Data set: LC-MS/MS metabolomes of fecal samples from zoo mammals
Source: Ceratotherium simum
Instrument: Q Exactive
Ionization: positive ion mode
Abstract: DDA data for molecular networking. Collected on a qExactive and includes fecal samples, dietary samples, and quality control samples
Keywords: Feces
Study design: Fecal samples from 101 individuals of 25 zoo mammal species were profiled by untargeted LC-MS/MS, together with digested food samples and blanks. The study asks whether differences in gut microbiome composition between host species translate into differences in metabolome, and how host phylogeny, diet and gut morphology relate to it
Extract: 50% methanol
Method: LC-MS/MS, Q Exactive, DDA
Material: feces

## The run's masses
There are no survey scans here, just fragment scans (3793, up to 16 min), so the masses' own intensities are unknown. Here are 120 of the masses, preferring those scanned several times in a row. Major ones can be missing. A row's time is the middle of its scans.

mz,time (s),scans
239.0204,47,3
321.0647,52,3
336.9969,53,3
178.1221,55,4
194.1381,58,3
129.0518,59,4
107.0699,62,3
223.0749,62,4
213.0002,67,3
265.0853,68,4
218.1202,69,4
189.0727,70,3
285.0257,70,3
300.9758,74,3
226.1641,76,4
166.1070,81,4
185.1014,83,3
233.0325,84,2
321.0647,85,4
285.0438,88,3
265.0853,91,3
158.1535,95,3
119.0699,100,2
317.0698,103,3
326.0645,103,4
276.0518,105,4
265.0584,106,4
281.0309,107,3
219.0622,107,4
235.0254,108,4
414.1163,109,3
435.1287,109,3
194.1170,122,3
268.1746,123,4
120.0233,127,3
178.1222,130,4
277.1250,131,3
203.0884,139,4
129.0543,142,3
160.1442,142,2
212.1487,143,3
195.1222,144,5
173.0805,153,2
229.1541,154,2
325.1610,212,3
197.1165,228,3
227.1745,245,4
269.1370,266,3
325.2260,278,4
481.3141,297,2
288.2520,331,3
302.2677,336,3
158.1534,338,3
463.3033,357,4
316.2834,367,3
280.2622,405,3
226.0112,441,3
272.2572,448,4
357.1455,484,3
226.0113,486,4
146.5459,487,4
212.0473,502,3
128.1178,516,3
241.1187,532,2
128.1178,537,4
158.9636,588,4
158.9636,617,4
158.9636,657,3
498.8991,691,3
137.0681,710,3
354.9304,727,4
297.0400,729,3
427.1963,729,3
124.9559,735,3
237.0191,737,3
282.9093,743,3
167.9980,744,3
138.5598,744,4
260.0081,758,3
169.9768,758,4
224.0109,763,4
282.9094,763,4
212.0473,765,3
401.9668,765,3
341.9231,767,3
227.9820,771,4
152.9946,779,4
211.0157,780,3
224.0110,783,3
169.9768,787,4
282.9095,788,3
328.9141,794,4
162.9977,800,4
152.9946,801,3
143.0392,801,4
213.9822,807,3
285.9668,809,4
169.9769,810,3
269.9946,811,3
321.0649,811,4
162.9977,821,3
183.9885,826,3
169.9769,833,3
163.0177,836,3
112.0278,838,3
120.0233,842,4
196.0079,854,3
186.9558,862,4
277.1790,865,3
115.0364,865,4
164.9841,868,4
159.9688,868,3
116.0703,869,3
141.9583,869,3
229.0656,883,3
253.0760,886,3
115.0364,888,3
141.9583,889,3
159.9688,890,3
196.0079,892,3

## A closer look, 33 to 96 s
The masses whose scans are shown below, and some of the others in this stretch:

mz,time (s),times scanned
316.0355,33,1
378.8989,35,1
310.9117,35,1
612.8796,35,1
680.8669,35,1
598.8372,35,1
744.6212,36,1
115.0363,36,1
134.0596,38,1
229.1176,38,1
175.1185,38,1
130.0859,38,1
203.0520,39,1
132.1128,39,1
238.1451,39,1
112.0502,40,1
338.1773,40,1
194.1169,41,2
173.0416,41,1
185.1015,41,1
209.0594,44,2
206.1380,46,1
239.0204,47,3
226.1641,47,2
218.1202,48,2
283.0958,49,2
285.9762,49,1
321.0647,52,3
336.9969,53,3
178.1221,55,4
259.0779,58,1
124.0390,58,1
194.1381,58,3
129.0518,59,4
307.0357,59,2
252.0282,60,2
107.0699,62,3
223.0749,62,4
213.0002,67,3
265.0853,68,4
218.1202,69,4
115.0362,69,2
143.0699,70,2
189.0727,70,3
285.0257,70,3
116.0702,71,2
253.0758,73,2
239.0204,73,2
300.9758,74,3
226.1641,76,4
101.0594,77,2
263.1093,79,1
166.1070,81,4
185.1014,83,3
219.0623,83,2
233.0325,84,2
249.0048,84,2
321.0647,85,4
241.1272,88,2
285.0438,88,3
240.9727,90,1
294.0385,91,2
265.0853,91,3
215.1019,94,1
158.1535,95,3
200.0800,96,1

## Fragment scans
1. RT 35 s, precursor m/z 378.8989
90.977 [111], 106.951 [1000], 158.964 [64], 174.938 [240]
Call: Likely inorganic or metal-containing ion. (p = 0.80)

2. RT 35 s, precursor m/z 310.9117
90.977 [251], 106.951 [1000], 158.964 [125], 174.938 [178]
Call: Likely inorganic or metal-containing ion. (p = 0.80)

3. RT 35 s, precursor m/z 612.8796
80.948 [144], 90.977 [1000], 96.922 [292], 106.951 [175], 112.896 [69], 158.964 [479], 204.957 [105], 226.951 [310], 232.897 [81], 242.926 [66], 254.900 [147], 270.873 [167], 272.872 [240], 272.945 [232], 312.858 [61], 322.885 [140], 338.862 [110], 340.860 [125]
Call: Likely inorganic or metal-containing ion. (p = 0.65)

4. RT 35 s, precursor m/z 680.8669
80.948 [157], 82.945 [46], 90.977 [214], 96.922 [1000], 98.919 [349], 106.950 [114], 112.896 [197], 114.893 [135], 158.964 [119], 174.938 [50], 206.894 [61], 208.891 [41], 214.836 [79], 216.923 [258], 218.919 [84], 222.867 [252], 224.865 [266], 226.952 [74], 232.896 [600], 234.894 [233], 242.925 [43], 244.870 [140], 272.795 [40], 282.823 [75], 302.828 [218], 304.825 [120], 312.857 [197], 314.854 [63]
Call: Likely inorganic or metal-containing ion. (p = 0.80)

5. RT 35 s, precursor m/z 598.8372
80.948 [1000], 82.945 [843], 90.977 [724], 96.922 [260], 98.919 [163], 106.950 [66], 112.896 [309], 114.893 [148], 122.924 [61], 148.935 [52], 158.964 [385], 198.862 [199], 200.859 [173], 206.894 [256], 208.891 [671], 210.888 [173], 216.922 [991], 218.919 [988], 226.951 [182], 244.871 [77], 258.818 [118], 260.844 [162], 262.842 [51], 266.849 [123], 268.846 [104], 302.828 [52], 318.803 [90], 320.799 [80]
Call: Likely inorganic or metal-containing ion. (p = 0.80)

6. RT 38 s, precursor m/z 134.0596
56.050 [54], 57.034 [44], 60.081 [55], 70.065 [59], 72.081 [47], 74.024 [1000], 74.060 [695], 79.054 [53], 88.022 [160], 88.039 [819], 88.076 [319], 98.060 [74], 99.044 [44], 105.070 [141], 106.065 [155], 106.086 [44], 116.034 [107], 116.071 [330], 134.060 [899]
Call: The ion is C8H8NO+.

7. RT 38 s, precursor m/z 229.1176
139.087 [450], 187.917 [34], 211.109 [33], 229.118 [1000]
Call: Ion formula probably C10H17N2O4+. (p = 0.78).
Fragment ions:
  139.087 C7H11N2O+ loss of C3H6O3
  229.118 precursor
Structure candidates for C10H16N2O4 [M+H]+, most likely first:
  CCc1ncc(C2OC(CO)C(O)C2O)[nH]1 (in silico), p=11%
  CCc1cnc(C2OC(CO)C(O)C2O)[nH]1 (in silico), p=4%
  CC1=CN(C2CC(O)C(CO)O2)C(=O)NC1, p=3%
  none of these, p=82%

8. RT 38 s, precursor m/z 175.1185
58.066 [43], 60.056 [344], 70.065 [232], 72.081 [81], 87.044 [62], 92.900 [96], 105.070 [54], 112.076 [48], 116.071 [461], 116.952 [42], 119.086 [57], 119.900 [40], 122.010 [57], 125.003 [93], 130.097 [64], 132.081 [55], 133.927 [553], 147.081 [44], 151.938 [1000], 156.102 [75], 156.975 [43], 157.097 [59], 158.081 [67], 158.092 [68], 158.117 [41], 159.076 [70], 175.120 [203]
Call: The ion is C6H15N4O2+.

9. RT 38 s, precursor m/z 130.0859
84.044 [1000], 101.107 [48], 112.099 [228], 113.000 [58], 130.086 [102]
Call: [M+H]+ of C6H11NO2; best candidate, uncertain: Pipecolic acid, O=C(O)C1CCCCN1. (p = 0.62). Likely class: Carboxylic acids and derivatives.
Fragment ions:
  84.044 C4H6NO+ loss of C2H6O
  130.086 precursor
Structure candidates for C6H11NO2 [M+H]+, most likely first:
  Pipecolic acid, O=C(O)C1CCCCN1, p=62%
  none of these, p=38%

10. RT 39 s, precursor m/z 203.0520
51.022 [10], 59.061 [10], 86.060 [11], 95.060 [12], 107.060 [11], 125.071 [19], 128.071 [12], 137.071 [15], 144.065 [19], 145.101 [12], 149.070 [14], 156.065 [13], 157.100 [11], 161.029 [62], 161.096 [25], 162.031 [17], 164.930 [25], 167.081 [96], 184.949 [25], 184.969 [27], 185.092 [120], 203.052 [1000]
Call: Ion formula probably C6H12NaO6+. A better scan would help confirm this.

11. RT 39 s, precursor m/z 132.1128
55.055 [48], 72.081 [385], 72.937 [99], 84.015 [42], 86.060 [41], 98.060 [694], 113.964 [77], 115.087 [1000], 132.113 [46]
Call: [M+H]+ of C5H13N3O; best candidate, uncertain: N-carbamoylputrescine, NCCCCNC(N)=O. (p = 0.68). Likely class: Carboximidic acids and derivatives.
Fragment ions:
  55.055 C4H7+ loss of CH7N3O
  72.081 C4H10N+ loss of CH4N2O
  86.060 C4H8NO+ loss of CH6N2
  115.087 C5H11N2O+ loss of NH3
  132.113 precursor
Structure candidates for C5H13N3O [M+H]+, most likely first:
  N-carbamoylputrescine, NCCCCNC(N)=O, p=68%
  none of these, p=32%

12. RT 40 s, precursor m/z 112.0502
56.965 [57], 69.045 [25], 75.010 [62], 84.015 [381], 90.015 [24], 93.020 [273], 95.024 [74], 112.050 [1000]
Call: Likely formula C4H5N3O ([M+H]+, ion C4H6N3O+).

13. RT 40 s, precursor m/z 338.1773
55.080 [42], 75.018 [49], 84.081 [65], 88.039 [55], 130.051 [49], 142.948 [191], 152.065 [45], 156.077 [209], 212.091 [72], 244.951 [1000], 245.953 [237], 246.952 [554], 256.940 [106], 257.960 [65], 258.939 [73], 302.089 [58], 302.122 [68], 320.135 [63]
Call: Small ions: 88.039 C3H6NO2+, 84.081 C5H10N+.

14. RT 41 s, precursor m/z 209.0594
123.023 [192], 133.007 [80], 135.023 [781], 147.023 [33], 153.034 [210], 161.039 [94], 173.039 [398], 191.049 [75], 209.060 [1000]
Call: Reads as calcium adduct ion (CaC8H13N2O2+). A better scan would help confirm this. (p = 0.69)

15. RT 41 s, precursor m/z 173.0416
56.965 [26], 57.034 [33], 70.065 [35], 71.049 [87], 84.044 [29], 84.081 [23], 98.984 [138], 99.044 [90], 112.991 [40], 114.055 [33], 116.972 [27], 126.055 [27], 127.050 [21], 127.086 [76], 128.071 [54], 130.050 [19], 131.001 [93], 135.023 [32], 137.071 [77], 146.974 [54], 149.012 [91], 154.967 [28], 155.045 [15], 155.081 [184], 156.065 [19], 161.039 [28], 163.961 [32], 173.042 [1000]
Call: Small ions: 127.050 C5H7N2O2+, 71.049 C4H7O+, 57.034 C3H5O+.

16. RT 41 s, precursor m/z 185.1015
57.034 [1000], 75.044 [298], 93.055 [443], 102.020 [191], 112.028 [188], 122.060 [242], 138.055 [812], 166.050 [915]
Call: The ion is C6H17O6+. Another ion of the same compound would help confirm this.

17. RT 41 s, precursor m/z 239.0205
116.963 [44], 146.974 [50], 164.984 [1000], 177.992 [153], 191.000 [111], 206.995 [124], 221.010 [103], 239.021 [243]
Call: Reads as iron adduct ion (FeC6H15O6+). (p = 0.93)

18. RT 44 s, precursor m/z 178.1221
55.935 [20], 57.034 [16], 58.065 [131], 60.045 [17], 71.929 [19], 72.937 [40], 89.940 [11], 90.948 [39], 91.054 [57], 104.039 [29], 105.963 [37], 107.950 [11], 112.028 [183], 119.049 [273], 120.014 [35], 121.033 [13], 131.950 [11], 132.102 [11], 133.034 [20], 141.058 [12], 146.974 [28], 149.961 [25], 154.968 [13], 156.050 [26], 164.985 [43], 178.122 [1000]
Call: Likely formula C11H15NO ([M+H]+, ion C11H16NO+). (p = 0.90).
Fragment ions:
  57.034 C3H5O+
  58.065 C3H8N+
  60.045 C2H6NO+
  91.054 C7H7+ loss of C4H9NO
  119.049 C8H7O+ loss of C3H9N
  178.122 precursor

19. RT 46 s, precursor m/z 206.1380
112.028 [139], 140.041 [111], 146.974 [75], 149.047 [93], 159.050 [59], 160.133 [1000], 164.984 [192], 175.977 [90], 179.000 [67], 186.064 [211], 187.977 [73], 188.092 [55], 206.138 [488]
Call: [M+H]+ of C9H19NO4; a weak lead is CC(C)CC(NC(C)C(O)O)C(=O)O or something close to it. (p = 0.52). Likely class: Carboxylic acids and derivatives.
Fragment ions:
  160.133 C8H18NO2+ loss of CH2O2
  206.138 precursor

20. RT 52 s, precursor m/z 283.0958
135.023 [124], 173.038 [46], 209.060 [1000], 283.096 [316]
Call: Precursor ion composition C17H15O4+; no structure assigned.
Fragment ions:
  209.060 C14H9O2+ loss of C3H6O2
  283.096 precursor

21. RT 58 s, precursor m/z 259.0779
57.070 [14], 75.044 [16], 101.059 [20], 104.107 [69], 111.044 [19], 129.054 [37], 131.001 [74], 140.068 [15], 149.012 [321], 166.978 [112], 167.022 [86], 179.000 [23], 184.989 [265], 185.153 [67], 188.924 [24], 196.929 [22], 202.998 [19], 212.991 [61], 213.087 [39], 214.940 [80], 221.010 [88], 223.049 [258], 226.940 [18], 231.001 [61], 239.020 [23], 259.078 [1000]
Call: Small ions: 129.054 C6H9O3+, 101.059 C5H9O2+.

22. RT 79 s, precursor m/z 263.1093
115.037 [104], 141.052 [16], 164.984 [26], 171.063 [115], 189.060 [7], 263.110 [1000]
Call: The ion is C9H20NaO7+. (p = 0.97).
Fragment ions:
  115.037 C3H8NaO3+
  141.052 C5H10NaO3+
  171.063 C6H12NaO4+ loss of C3H8O3
  263.110 precursor
Structure candidates for C9H20O7 [M+Na]+, most likely first:
  3-(2,3-dihydroxypropoxy)hexane-1,3,4,5-tetrol, CC(O)C(O)C(O)(CCO)OCC(O)CO, p=14%
  OCC(O)COCC(O)COCC(O)CO, p=5%
  none of these, p=81%

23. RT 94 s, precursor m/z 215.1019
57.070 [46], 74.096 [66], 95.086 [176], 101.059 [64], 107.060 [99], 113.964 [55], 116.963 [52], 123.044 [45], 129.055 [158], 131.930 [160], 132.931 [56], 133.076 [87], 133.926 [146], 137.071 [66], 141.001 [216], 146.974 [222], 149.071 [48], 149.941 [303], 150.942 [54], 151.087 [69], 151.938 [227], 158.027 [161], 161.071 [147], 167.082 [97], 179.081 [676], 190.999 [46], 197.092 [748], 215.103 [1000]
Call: Likely formula C9H14N2O4 ([M+H]+, ion C9H15N2O4+). (p = 0.96).
Fragment ions:
  57.070 C4H9+
  74.096 C4H12N+
  95.086 C7H11+
  101.059 C5H9O2+
  107.060 C6H7N2+
  123.044 C7H7O2+ loss of C2H8N2O2
  129.055 C6H9O3+ loss of C3H6N2O
  133.076 C8H9N2+
  137.071 C7H9N2O+ loss of C2H6O3
  149.071 C8H9N2O+
  151.087 C8H11N2O+ loss of CH2O2 + H2O
  161.071 C9H9N2O+ loss of 3 H2O
  167.082 C8H11N2O2+ loss of CH4O2
  179.081 C9H11N2O2+ loss of 2 H2O
  197.092 C9H13N2O3+ loss of H2O
  215.103 precursor

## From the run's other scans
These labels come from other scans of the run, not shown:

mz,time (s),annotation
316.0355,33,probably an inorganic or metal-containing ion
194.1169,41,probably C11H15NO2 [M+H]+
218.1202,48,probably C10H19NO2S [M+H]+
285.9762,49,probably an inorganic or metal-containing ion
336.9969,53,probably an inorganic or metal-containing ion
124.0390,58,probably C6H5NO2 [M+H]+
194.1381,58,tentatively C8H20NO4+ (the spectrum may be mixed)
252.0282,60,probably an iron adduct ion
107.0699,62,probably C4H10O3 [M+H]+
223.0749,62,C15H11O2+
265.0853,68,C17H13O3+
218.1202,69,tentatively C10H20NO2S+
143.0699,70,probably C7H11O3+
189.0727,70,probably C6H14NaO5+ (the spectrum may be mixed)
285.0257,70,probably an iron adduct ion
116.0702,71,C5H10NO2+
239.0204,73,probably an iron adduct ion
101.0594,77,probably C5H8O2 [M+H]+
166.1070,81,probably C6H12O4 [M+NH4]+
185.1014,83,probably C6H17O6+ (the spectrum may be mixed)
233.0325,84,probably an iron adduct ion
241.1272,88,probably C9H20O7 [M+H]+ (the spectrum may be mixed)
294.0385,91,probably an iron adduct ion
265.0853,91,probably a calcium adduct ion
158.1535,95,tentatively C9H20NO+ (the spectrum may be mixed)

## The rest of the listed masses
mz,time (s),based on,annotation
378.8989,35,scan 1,probably an inorganic or metal-containing ion
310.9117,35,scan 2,probably an inorganic or metal-containing ion
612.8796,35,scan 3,probably an inorganic or metal-containing ion
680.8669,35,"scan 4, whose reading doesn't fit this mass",unknown
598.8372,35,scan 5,probably an inorganic or metal-containing ion
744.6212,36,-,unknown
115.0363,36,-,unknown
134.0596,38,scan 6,probably C8H8NO+
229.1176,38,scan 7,tentatively C10H17N2O4+
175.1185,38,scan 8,probably C6H15N4O2+
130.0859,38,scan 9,"tentatively Pipecolic acid, C6H11NO2 [M+H]+"
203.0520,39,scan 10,tentatively C6H12NaO6+
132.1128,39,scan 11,"tentatively N-carbamoylputrescine, C5H13N3O [M+H]+"
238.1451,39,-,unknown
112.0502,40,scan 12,probably C4H5N3O [M+H]+
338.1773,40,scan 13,unknown
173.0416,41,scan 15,unknown
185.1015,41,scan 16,probably C6H17O6+
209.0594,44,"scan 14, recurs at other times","probably a calcium adduct ion (perhaps background, or a peak's tail)"
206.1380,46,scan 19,"tentatively CC(C)CC(NC(C)C(O)O)C(=O)O or an isomer, C9H19NO4 [M+H]+"
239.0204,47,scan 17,probably an iron adduct ion
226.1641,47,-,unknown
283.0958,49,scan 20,C17H15O4+
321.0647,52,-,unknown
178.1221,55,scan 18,probably C11H15NO [M+H]+
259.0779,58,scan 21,unknown
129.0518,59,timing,probably [M+Na]+ of the molecule that gives 107.0699 (C4H10O3)
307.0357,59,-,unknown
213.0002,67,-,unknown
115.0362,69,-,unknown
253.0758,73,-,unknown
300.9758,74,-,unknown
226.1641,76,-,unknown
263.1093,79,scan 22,C9H20NaO7+
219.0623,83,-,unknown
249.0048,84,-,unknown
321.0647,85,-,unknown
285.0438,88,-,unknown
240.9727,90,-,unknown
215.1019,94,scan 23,probably C9H14N2O4 [M+H]+
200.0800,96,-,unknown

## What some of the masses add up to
- At 62 s, 2 masses probably come from one molecule, C4H10O3: 107.0699 [M+H]+ and 129.0518 [M+Na]+.